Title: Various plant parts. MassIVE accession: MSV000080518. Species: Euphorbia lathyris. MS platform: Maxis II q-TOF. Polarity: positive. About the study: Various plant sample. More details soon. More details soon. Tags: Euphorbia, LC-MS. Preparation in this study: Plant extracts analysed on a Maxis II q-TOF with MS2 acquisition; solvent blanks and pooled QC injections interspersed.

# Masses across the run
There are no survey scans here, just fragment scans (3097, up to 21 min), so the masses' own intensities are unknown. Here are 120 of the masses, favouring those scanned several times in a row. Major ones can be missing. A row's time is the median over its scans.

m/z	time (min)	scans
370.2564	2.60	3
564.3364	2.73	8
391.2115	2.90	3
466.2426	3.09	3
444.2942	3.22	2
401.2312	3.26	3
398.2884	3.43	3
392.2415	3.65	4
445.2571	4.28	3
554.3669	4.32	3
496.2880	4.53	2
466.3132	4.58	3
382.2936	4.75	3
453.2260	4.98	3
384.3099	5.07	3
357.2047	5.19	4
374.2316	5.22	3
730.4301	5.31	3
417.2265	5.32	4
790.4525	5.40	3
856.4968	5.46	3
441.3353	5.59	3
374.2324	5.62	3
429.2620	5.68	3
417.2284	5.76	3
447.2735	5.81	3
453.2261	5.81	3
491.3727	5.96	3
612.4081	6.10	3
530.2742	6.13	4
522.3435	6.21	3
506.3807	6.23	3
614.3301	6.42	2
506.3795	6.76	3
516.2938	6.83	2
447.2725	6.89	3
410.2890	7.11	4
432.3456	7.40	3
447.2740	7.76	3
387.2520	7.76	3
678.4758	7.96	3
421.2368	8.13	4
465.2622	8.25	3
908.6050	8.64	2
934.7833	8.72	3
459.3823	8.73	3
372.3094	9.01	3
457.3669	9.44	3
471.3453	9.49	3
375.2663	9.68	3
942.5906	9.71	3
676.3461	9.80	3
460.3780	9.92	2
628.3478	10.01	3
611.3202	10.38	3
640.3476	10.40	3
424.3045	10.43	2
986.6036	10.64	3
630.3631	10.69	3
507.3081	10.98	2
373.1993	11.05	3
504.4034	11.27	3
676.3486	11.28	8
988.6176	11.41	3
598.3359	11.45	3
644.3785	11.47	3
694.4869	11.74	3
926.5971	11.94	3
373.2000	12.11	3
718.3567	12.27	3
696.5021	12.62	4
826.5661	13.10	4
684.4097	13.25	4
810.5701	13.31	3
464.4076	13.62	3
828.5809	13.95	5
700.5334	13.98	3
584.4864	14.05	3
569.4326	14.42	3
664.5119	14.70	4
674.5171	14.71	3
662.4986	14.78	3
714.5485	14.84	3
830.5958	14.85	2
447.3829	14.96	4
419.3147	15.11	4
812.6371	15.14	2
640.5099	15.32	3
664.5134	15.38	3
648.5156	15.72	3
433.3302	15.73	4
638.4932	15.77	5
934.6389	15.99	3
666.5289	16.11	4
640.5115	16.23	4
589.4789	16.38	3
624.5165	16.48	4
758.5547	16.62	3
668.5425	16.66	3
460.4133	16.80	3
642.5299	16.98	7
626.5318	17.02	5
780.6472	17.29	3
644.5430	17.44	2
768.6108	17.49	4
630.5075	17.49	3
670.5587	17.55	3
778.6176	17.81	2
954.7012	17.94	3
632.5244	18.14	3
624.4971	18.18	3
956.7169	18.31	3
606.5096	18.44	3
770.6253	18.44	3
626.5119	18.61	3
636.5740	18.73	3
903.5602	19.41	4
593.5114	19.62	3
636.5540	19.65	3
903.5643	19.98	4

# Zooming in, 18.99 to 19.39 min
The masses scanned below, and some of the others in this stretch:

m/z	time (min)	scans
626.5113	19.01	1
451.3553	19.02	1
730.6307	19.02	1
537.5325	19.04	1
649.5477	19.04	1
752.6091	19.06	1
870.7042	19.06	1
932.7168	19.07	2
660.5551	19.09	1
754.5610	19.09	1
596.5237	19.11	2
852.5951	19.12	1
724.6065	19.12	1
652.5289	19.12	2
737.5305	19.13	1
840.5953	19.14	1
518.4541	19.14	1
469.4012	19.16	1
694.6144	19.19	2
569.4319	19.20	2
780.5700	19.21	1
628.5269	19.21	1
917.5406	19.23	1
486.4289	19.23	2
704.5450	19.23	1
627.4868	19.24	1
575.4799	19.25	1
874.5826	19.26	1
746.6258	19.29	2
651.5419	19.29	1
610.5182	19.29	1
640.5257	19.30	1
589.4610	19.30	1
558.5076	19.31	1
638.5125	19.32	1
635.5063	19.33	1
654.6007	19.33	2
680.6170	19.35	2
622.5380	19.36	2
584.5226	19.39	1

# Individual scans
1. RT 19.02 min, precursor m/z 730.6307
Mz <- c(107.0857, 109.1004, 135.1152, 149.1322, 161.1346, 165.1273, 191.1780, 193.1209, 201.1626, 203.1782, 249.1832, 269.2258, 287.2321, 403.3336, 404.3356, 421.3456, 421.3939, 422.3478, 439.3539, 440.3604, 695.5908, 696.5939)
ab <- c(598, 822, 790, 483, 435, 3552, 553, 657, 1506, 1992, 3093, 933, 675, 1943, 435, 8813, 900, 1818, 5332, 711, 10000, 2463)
Ion C46H84NO5+, likely [M+NH4]+ of C46H80O5; structure open.

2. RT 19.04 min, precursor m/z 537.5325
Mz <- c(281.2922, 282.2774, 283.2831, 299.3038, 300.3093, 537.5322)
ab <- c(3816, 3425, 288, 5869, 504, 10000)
[M+H]+ of C34H68N2O2; a weak lead is N-[2-(hexadecanoylamino)ethyl]hexadecanamide, CCCCCCCCCCCCCCCC(=O)NCCNC(=O)CCCCCCCCCCCCCCC or something close to it. Class: Fatty Acyls.
Peak formulas, by exact mass:
537.5322 precursor
299.3038 C18H39N2O+
282.2774 C18H36NO+
281.2922 C18H37N2+

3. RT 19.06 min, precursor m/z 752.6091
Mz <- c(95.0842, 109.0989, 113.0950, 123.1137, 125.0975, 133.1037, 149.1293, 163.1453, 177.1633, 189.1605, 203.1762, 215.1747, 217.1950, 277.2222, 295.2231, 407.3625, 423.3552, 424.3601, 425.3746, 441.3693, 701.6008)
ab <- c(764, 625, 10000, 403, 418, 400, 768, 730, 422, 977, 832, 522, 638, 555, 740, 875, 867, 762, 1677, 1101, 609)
Best ion formula, uncertain: C46H83NNaO5+. This ion alone may not settle the call.
Peak formulas, by exact mass:
423.3552 C28H48NaO+
217.1950 C16H25+
177.1633 C13H21+
113.0950 C7H13O+
95.0842 C7H11+

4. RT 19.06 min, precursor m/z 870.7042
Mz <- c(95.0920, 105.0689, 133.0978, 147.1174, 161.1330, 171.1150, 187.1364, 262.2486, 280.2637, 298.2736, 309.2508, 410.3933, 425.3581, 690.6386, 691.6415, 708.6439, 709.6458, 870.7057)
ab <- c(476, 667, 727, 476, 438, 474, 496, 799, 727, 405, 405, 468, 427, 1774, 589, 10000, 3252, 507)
Ion C50H96NO10+, likely [M+H]+ of C50H95NO10; structure open.
Peak formulas, by exact mass:
870.7057 precursor
708.6439 C44H86NO5+
690.6386 C44H84NO4+
425.3581 C26H49O4+
298.2736 C18H36NO2+
280.2637 C18H34NO+
171.1150 C13H15+
105.0689 C8H9+

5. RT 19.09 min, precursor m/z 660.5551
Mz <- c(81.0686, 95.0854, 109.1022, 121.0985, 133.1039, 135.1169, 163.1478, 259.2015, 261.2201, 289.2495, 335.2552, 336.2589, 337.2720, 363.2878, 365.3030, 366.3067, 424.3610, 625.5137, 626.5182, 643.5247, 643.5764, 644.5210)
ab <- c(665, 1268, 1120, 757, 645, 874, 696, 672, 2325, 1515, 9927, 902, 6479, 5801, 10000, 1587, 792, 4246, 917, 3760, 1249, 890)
DG 38:5, C41H70O5, [M+NH4]+; diacylglycerol by its class-specific fragments.
Peak formulas, by exact mass:
644.5210 C40H70NO5+ (CH4 lost)
643.5247 C41H71O5+ (NH3 lost)
625.5137 C41H69O4+ (H2O + NH3 lost)
365.3030 C23H41O3+
363.2878 C23H39O3+
337.2720 C21H37O3+
335.2552 C21H35O3+
289.2495 C20H33O+
261.2201 C18H29O+
163.1478 C12H19+
135.1169 C10H15+
95.0854 C7H11+
81.0686 C6H9+

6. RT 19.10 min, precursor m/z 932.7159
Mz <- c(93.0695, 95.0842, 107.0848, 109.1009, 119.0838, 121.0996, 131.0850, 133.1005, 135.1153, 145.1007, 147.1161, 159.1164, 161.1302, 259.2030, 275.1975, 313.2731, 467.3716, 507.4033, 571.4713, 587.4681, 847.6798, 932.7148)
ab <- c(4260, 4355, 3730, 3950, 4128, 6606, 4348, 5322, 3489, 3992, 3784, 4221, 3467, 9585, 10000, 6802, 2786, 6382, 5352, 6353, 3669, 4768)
Small ions: 159.1164 C12H15+, 147.1161 C11H15+, 145.1007 C11H13+, 135.1153 C10H15+, 131.0850 C10H11+, 109.1009 C8H13+, 107.0848 C8H11+, 95.0842 C7H11+, 93.0695 C7H9+. No confident formula. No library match.

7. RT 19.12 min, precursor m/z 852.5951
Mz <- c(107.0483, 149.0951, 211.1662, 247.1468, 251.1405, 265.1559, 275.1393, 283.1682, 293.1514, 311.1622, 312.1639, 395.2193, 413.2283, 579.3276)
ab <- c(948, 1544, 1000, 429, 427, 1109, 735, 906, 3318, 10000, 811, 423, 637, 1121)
Best ion formula, uncertain: C51H82NO9+.
Peak formulas, by exact mass:
579.3276 C35H47O7+
413.2283 C25H33O5+
395.2193 C25H31O4+
311.1622 C20H23O3+
293.1514 C20H21O2+
283.1682 C19H23O2+
265.1559 C19H21O+
251.1405 C18H19O+
247.1468 C19H19+
149.0951 C10H13O+
107.0483 C7H7O+

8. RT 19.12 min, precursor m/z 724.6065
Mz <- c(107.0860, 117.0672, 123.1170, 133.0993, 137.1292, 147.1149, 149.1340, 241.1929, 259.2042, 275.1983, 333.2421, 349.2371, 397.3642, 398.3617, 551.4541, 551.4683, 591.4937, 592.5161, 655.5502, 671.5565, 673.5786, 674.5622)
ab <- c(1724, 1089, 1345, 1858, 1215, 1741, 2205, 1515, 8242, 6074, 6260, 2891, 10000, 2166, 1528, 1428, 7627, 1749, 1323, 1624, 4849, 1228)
Best ion formula, uncertain: C43H82NO7+.
Peak formulas, by exact mass:
671.5565 C43H75O5+ (2 H2O + NH3 lost)
592.5161 C41H68O2+•
591.4937 C37H67O5+
551.4541 C33H61NO5+•
398.3617 C24H48NO3+
397.3642 C25H49O3+
349.2371 C21H33O4+
333.2421 C21H33O3+
275.1983 C18H27O2+
259.2042 C18H27O+
241.1929 C18H25+
147.1149 C11H15+
123.1170 C9H15+
107.0860 C8H11+

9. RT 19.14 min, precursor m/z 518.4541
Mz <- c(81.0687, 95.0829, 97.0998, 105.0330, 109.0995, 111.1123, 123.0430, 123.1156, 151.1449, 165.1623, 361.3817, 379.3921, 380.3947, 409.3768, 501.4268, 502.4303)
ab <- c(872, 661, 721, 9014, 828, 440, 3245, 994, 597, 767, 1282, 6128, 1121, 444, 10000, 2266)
Best ion formula, uncertain: C33H60NO3+.
Peak formulas, by exact mass:
501.4268 C33H57O3+ (NH3 lost)
379.3921 C26H51O+
361.3817 C26H49+
165.1623 C12H21+
123.1156 C9H15+
123.0430 C7H7O2+
109.0995 C8H13+
105.0330 C7H5O+
97.0998 C7H13+
81.0687 C6H9+

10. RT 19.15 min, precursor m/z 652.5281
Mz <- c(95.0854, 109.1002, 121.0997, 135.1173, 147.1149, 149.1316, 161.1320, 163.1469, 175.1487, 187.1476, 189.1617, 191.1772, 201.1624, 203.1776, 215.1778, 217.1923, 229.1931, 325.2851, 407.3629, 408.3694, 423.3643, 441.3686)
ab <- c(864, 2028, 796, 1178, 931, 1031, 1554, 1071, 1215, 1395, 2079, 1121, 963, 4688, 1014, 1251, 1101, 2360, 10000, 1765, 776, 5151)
Ion C42H70NO4+, likely [M+NH4]+ of C42H66O4; structure open.
Peak formulas, by exact mass:
441.3686 C30H49O2+
407.3629 C30H47+
325.2851 C24H37+
229.1931 C17H25+
215.1778 C16H23+
203.1776 C15H23+
201.1624 C15H21+
191.1772 C14H23+
189.1617 C14H21+
187.1476 C14H19+
163.1469 C12H19+
147.1149 C11H15+
109.1002 C8H13+
95.0854 C7H11+

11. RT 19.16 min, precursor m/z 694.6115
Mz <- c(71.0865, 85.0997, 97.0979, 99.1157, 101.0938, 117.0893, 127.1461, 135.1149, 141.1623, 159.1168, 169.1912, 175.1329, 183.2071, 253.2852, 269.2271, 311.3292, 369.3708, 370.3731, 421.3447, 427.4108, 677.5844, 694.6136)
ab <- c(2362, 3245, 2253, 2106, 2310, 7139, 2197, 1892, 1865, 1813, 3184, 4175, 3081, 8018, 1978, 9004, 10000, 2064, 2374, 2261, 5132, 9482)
Neutral losses: NH3 to 677.5844. Small ions: 159.1168 C12H15+, 141.1623 C10H21+, 99.1157 C7H15+, 85.0997 C6H13+. No confident formula. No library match.

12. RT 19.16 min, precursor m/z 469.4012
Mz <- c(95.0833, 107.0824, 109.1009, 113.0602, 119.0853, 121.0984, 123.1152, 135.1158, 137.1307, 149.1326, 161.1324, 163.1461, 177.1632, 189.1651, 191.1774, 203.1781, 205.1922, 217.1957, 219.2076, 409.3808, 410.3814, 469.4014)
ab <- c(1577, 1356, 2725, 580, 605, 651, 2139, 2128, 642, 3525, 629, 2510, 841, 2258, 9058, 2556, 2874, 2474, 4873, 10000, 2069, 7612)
Ion C32H53O2+, likely [M+H]+ of C32H52O2; structure open. Class: Prenol lipids.
Peak formulas, by exact mass:
469.4014 precursor
409.3808 C30H49+ (C2H4O2 lost)
203.1781 C15H23+
191.1774 C14H23+
177.1632 C13H21+
163.1461 C12H19+
137.1307 C10H17+
135.1158 C10H15+
123.1152 C9H15+
119.0853 C9H11+
109.1009 C8H13+
Ranked candidates for C32H52O2 [M+H]+:
beta-amyrin acetate, CC(=O)OC1CCC2(C)C(CCC3(C)C2CC=C2C4CC(C)(C)CCC4(C)CCC23C)C1(C)C 0.07
CC(=O)OC1CCC2(C)C(CCC3(C)C2CC=C2C4C(C)C(C)CCC4(C)CCC23C)C1(C)C 0.07
none of these 0.86

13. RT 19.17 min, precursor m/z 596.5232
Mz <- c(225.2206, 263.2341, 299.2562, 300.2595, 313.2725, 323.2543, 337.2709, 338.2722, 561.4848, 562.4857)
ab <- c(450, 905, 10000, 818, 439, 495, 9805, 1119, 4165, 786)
Lipid: DG 15:0_18:2 (C36H66O5, [M+NH4]+).
Peak formulas, by exact mass:
561.4848 C36H65O4+ (H2O + NH3 lost)
337.2709 C21H37O3+
323.2543 C20H35O3+
313.2725 C19H37O3+
299.2562 C18H35O3+
263.2341 C18H31O+
225.2206 C15H29O+

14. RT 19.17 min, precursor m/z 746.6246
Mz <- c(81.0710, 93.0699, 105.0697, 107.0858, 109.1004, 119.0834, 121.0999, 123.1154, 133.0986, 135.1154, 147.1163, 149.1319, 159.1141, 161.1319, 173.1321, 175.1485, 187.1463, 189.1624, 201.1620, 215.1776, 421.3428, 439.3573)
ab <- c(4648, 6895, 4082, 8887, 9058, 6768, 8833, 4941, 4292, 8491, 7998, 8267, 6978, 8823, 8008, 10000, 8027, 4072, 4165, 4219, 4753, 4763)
Ion formula C46H84NO6+; adduct and structure open.
Peak formulas, by exact mass:
215.1776 C16H23+
201.1620 C15H21+
189.1624 C14H21+
187.1463 C14H19+
173.1321 C13H17+
147.1163 C11H15+
135.1154 C10H15+
123.1154 C9H15+
109.1004 C8H13+
107.0858 C8H11+
105.0697 C8H9+
93.0699 C7H9+

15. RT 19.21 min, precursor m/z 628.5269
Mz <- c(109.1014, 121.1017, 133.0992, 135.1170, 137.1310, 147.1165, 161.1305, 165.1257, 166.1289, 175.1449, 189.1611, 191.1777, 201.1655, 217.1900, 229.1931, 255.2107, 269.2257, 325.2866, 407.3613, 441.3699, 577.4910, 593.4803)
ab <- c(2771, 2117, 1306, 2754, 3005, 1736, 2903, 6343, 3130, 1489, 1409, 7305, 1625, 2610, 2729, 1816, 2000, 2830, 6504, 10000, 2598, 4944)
Best ion formula, uncertain: C40H70NO4+.
Peak formulas, by exact mass:
441.3699 C30H49O2+
325.2866 C24H37+
269.2257 C20H29+
255.2107 C19H27+
229.1931 C17H25+
191.1777 C14H23+
165.1257 C11H17O+
147.1165 C11H15+
137.1310 C10H17+
135.1170 C10H15+
109.1014 C8H13+
Ranked candidates for C40H66O4 [M+NH4]+:
C=C(C)C1CCC2(COC(=O)CCCC)CCC3(C)C(CCC4C5(C)CCC(OC(=O)CCCC)C(C)(C)C5CCC43C)C12 0.13
C=C(C)C1CCC2(CCCC)CCC3(C)C(CCC4C5(C)CCC(OC(=O)CC(C)(C)CC(=O)O)C(C)(C)C5CCC43C)C12 0.11
C=C(C)C1CCC2(COC(=O)C(C)(C)C)CCC3(C)C(CCC4C5(C)CCC(OC(=O)C(C)(C)C)C(C)(C)C5CCC43C)C12 0.09
C=C(C)C1CCC2(CCCCC)CCC3(C)C(CCC4C5(C)CCC(OC(=O)CC(C)(C)C(=O)O)C(C)(C)C5CCC43C)C12 0.05
C=C(COC(=O)CCCCCCC)C1CCC2(C)CCC3(C)C(CCC4C5(C)CCC(OC(C)=O)C(C)(C)C5CCC43C)C12 0.04
none of these 0.58

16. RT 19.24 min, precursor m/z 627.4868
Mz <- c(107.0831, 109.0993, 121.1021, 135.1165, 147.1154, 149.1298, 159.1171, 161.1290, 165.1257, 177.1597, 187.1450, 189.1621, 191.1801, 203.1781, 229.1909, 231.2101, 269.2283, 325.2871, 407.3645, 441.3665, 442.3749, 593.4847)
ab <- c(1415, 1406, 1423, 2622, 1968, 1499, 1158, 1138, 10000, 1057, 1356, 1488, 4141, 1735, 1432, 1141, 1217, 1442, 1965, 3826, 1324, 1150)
Small ions: 147.1154 C11H15+, 135.1165 C10H15+. No confident formula. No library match.

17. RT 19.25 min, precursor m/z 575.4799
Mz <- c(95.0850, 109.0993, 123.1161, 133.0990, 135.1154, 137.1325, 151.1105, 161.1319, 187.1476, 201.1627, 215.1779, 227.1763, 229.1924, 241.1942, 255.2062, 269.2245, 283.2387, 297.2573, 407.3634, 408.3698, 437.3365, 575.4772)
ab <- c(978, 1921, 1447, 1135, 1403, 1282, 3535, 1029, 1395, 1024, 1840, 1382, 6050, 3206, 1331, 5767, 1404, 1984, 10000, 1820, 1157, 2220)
Ion formula C40H63O2+; adduct and structure open.
Peak formulas, by exact mass:
575.4772 precursor
437.3365 C30H45O2+
407.3634 C30H47+
297.2573 C22H33+
283.2387 C21H31+
269.2245 C20H29+
241.1942 C18H25+
229.1924 C17H25+
215.1779 C16H23+
201.1627 C15H21+
187.1476 C14H19+
151.1105 C10H15O+
137.1325 C10H17+
135.1154 C10H15+
123.1161 C9H15+
95.0850 C7H11+

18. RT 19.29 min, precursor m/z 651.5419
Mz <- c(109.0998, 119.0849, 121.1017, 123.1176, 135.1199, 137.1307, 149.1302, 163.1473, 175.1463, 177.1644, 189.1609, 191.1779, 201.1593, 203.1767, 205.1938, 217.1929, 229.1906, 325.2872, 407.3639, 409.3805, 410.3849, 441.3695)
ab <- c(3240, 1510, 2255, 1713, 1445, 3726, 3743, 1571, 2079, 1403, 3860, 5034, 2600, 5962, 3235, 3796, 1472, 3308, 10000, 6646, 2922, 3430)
Best ion formula, uncertain: C42H71N2O3+. This ion alone may not settle the call.
Peak formulas, by exact mass:
441.3695 C30H49O2+
409.3805 C30H49+
407.3639 C30H47+
325.2872 C24H37+
229.1906 C12H25N2O2+
217.1929 C16H25+
205.1938 C15H25+
201.1593 C10H21N2O2+
191.1779 C14H23+
175.1463 C13H19+
163.1473 C12H19+
137.1307 C10H17+
119.0849 C9H11+
109.0998 C8H13+

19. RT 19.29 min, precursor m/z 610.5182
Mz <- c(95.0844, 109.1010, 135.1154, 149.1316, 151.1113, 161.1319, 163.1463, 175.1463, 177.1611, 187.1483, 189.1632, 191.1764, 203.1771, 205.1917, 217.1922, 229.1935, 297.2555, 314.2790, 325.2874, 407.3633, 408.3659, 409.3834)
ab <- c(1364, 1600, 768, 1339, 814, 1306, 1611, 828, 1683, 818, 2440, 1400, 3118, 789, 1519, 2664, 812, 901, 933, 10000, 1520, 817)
Ion C40H68NO3+, likely [M+NH4]+ of C40H64O3; structure open.
Peak formulas, by exact mass:
407.3633 C30H47+
325.2874 C24H37+
297.2555 C22H33+
229.1935 C17H25+
203.1771 C15H23+
189.1632 C14H21+
175.1463 C13H19+
163.1463 C12H19+
151.1113 C10H15O+
135.1154 C10H15+
109.1010 C8H13+
95.0844 C7H11+

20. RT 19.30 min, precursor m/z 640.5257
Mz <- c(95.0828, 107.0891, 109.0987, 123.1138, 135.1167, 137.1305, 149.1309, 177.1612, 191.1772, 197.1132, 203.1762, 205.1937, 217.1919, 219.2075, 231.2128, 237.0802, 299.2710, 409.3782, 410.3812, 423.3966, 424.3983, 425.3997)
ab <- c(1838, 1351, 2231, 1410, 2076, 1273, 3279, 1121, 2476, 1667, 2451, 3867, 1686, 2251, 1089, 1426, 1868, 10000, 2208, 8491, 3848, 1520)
Best ion formula, uncertain: C41H70NO4+. Class: Prenol lipids.
Peak formulas, by exact mass:
423.3966 C31H51+
409.3782 C30H49+
299.2710 C22H35+
205.1937 C15H25+
191.1772 C14H23+
135.1167 C10H15+
Ranked candidates:
C=C(C)C1CCC2(C(=O)NCCCCCCCCCCC(=O)O)CCC3(C)C(CCC4C5(C)CCC(O)C(C)(C)C5CCC43C)C12 as [M+H]+ 0.18
C=C(C)C1CCC2(NC(=O)CCCCCCCCCCC(=O)O)CCC3(C)C(CCC4C5(C)CCC(O)C(C)(C)C5CCC43C)C12 as [M+H]+ 0.07
C=C(C)C1CCC2(CCCN(C)CC)CCC3(C)C(CCC4C5(C)CCC(OC(=O)CC(C)(C)C(=O)O)C(C)(C)C5CCC43C)C12 as [M+H]+ 0.05
C=CCOC(=O)CC(C)(C)CC(=O)OC1CCC2(C)C(CCC3(C)C2CCC2C4C(C(=C)C)CCC4(CC)CCC23C)C1(C)C as [M+NH4]+ 0.04
none of these 0.66

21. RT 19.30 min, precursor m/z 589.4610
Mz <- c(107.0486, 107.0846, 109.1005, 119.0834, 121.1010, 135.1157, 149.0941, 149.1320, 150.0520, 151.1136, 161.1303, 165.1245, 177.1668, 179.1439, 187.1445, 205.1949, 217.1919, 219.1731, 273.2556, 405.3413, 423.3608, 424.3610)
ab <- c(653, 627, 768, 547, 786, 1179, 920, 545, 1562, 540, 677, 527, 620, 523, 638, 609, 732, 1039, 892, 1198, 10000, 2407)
Best ion formula, uncertain: C40H61O3+. This ion alone may not settle the call.
Peak formulas, by exact mass:
423.3608 C30H47O+
273.2556 C20H33+
219.1731 C15H23O+
205.1949 C15H25+
135.1157 C10H15+
109.1005 C8H13+
107.0846 C8H11+
107.0486 C7H7O+

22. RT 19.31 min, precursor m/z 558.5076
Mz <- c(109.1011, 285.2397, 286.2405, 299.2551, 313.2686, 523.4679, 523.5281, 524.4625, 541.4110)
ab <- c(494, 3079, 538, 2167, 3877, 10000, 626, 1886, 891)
Level 3: DG 30:0 | C33H64O5 | [M+NH4]+. Sum composition; the individual chains are not resolved.
Peak formulas, by exact mass:
524.4625 C32H62NO4+
523.4679 C33H63O4+ (H2O + NH3 lost)
299.2551 C18H35O3+
285.2397 C17H33O3+
109.1011 C8H13+

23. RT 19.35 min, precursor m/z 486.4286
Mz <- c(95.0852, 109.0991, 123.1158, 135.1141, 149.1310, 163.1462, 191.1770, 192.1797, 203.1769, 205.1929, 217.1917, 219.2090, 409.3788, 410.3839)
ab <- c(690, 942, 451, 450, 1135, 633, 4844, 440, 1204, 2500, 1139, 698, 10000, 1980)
Elutes with scan 12, and the two masses fit one molecule, C32H52O2, as [M+H]+ there and [M+NH4]+ here. The ion is then C32H56NO2+.
Peak formulas, by exact mass:
409.3788 C30H49+ (C2H7NO2 lost)
219.2090 C16H27+
205.1929 C15H25+
203.1769 C15H23+
163.1462 C12H19+
123.1158 C9H15+
95.0852 C7H11+
Ranked candidates for C32H52O2 [M+NH4]+:
lupeol acetate, C=C(C)C1CCC2(C)CCC3(C)C(CCC4C5(C)CCC(OC(C)=O)C(C)(C)C5CCC43C)C12 0.19
taraxasterol acetate, C=C1CCC2(C)CCC3(C)C(CCC4C5(C)CCC(OC(C)=O)C(C)(C)C5CCC43C)C2C1C 0.12
Germanicol acetate, CC(=O)OC1CCC2(C)C(CCC3(C)C2CCC2C4=CC(C)(C)CCC4(C)CCC23C)C1(C)C 0.09
none of these 0.60

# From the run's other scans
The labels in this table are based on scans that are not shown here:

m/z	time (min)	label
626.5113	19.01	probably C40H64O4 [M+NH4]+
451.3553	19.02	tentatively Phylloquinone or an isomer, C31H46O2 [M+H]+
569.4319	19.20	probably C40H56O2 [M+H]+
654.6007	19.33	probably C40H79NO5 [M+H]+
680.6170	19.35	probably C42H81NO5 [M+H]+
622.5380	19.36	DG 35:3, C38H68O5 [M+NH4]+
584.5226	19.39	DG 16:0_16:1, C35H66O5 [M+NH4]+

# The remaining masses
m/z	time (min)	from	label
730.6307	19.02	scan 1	probably C46H80O5 [M+NH4]+
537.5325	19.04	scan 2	tentatively N-[2-(hexadecanoylamino)ethyl]hexadecanamide or an isomer, C34H68N2O2 [M+H]+, usually a lab contaminant
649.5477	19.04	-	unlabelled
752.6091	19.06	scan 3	tentatively C46H83NNaO5+
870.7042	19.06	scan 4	probably C50H95NO10 [M+H]+
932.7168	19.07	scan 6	unlabelled
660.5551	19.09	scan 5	DG 38:5, C41H70O5 [M+NH4]+
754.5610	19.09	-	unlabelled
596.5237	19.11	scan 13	DG 15:0_18:2, C36H66O5 [M+NH4]+
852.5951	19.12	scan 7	tentatively C51H82NO9+
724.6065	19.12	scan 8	tentatively C43H82NO7+
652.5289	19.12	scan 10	probably C42H66O4 [M+NH4]+
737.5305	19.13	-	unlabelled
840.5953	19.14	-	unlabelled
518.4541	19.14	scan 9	tentatively C33H60NO3+
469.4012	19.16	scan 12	probably C32H52O2 [M+H]+
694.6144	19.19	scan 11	unlabelled
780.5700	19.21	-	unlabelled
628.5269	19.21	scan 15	tentatively C40H70NO4+
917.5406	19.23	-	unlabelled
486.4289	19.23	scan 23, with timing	probably [M+NH4]+ of the molecule that gives 469.4012 (C32H52O2)
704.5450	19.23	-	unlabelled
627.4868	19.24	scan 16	unlabelled
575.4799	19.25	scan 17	C40H63O2+
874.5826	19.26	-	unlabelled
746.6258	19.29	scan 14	C46H84NO6+
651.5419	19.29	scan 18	tentatively C42H71N2O3+
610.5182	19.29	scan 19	probably C40H64O3 [M+NH4]+
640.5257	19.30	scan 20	tentatively C41H70NO4+
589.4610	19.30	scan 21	tentatively C40H61O3+
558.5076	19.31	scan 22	DG 30:0, C33H64O5 [M+NH4]+
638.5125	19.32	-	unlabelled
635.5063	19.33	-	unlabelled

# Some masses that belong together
- At 19.16 min, 2 masses probably come from one molecule, C32H52O2: 469.4012 [M+H]+ and 486.4289 [M+NH4]+.